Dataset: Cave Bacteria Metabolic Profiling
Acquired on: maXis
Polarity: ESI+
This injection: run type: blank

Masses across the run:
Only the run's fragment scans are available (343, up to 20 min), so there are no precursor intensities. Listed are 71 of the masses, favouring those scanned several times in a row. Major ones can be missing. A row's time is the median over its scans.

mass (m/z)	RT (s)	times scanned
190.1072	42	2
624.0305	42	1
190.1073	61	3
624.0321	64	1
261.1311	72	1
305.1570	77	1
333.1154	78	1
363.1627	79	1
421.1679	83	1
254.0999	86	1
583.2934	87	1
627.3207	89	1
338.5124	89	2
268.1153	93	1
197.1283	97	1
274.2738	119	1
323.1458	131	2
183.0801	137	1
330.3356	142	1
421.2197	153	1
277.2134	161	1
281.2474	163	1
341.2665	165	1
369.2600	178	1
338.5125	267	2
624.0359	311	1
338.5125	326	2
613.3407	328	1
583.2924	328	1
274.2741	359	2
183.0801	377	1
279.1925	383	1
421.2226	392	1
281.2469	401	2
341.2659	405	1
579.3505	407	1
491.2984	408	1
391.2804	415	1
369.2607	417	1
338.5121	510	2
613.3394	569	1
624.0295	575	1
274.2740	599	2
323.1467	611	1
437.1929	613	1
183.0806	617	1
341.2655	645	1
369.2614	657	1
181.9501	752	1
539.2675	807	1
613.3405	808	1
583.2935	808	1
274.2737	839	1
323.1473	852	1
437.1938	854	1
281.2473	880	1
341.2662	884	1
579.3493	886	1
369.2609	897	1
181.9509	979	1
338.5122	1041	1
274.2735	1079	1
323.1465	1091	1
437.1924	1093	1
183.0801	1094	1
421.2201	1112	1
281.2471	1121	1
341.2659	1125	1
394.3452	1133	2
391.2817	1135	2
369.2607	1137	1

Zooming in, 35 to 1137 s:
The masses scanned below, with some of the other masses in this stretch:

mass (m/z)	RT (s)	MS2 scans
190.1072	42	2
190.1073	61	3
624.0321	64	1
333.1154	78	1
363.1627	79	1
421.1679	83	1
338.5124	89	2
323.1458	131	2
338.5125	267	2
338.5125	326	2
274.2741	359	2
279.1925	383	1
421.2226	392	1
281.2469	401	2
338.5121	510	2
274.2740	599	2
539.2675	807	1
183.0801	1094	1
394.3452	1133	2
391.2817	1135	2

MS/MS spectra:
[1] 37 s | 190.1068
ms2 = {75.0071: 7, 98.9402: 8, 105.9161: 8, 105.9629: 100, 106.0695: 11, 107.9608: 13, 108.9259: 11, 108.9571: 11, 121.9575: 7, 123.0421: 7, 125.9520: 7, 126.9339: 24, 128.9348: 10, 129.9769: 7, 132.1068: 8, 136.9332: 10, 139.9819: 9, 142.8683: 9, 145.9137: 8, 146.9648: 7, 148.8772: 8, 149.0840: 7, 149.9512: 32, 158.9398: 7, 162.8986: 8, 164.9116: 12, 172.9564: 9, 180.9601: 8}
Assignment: By mass alone: 75.0071 C2H3O3+.

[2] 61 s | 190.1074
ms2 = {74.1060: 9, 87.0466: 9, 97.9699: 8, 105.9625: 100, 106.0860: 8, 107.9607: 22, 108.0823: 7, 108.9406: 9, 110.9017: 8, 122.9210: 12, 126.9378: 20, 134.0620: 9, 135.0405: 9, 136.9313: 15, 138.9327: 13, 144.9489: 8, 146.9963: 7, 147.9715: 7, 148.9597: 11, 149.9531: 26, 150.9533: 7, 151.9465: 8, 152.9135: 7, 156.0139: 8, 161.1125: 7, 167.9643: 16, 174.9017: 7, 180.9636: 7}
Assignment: Tentative composition C8H16NO4+. The call may need more than this one scan. Much of the strong signal is not assigned to this ion.

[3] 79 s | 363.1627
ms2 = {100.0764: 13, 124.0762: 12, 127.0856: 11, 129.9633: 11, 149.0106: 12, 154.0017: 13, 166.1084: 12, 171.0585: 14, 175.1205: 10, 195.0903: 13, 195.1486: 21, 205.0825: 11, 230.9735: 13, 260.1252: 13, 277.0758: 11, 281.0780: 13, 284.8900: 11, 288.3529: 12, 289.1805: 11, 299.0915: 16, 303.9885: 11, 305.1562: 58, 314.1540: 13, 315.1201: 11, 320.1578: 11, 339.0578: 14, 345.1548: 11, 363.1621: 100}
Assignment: Losses from the precursor: H2O to 345.1548, HNCO to 320.1578.

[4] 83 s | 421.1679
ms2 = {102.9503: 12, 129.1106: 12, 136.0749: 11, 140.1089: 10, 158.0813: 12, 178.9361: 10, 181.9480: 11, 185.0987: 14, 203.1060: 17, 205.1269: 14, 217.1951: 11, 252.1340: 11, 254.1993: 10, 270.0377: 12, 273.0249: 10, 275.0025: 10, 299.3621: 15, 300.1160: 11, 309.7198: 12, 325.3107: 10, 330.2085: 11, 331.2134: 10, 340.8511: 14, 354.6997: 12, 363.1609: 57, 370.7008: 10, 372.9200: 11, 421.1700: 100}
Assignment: By mass alone: 140.1089 C8H14NO+.

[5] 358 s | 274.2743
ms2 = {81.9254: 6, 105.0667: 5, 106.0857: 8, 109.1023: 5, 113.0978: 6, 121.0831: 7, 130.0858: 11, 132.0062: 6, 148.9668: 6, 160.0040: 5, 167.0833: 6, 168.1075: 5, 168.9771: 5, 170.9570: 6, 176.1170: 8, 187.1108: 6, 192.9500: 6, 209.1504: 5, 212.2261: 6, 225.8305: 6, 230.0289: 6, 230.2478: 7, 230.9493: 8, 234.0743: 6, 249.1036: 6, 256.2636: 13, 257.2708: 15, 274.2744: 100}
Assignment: Tentative composition C16H36NO2+.

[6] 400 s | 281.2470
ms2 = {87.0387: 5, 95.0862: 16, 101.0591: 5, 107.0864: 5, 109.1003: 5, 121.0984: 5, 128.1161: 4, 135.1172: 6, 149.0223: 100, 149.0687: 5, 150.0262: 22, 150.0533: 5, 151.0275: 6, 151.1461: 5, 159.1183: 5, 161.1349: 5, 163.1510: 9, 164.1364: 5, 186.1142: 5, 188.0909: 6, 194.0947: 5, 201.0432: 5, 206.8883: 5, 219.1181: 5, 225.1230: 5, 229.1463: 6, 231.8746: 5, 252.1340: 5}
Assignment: By mass alone: 107.0864 C8H11+, 95.0862 C7H11+.

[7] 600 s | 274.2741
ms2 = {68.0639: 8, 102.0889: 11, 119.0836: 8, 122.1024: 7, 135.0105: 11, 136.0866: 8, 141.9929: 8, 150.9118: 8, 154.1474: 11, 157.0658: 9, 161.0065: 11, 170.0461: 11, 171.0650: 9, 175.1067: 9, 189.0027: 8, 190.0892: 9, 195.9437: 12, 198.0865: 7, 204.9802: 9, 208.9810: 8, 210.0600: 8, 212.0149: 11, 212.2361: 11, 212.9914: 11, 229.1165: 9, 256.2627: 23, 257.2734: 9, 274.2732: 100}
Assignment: Tentative composition C16H36NO2+.

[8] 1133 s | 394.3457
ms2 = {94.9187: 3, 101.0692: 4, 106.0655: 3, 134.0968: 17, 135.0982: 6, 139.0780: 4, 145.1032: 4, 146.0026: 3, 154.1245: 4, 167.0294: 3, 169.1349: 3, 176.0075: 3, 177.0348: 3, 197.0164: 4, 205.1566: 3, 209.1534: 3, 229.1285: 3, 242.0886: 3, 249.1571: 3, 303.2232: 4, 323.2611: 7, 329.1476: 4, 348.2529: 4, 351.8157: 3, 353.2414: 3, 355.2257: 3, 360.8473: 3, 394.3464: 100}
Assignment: Tentative composition C28H44N+. A better scan would help confirm this.

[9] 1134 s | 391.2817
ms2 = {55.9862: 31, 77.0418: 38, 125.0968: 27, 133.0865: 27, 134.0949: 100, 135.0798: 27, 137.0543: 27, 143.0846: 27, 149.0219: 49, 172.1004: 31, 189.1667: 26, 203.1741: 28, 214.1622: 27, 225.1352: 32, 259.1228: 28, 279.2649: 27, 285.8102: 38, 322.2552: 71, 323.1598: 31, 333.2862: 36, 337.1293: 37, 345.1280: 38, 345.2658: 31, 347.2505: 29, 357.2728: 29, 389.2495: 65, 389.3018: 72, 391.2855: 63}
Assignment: Tentative composition C24H39O4+. A better scan would help confirm this. Much of the strong signal is not assigned to this ion.

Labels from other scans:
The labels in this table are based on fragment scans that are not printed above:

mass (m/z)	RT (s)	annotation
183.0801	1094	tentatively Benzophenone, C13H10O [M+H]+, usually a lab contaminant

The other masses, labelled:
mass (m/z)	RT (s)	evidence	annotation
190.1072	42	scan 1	no label
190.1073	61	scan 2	tentatively C8H16NO4+ (the spectrum may be mixed)
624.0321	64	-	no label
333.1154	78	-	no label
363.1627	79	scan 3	no label
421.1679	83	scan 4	no label
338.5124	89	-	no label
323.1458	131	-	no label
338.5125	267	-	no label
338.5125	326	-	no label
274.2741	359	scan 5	tentatively C16H36NO2+
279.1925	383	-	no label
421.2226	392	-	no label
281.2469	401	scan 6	no label
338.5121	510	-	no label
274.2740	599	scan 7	tentatively C16H36NO2+
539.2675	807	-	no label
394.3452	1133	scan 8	tentatively C28H44N+
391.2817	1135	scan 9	tentatively C24H39O4+ (the spectrum may be mixed)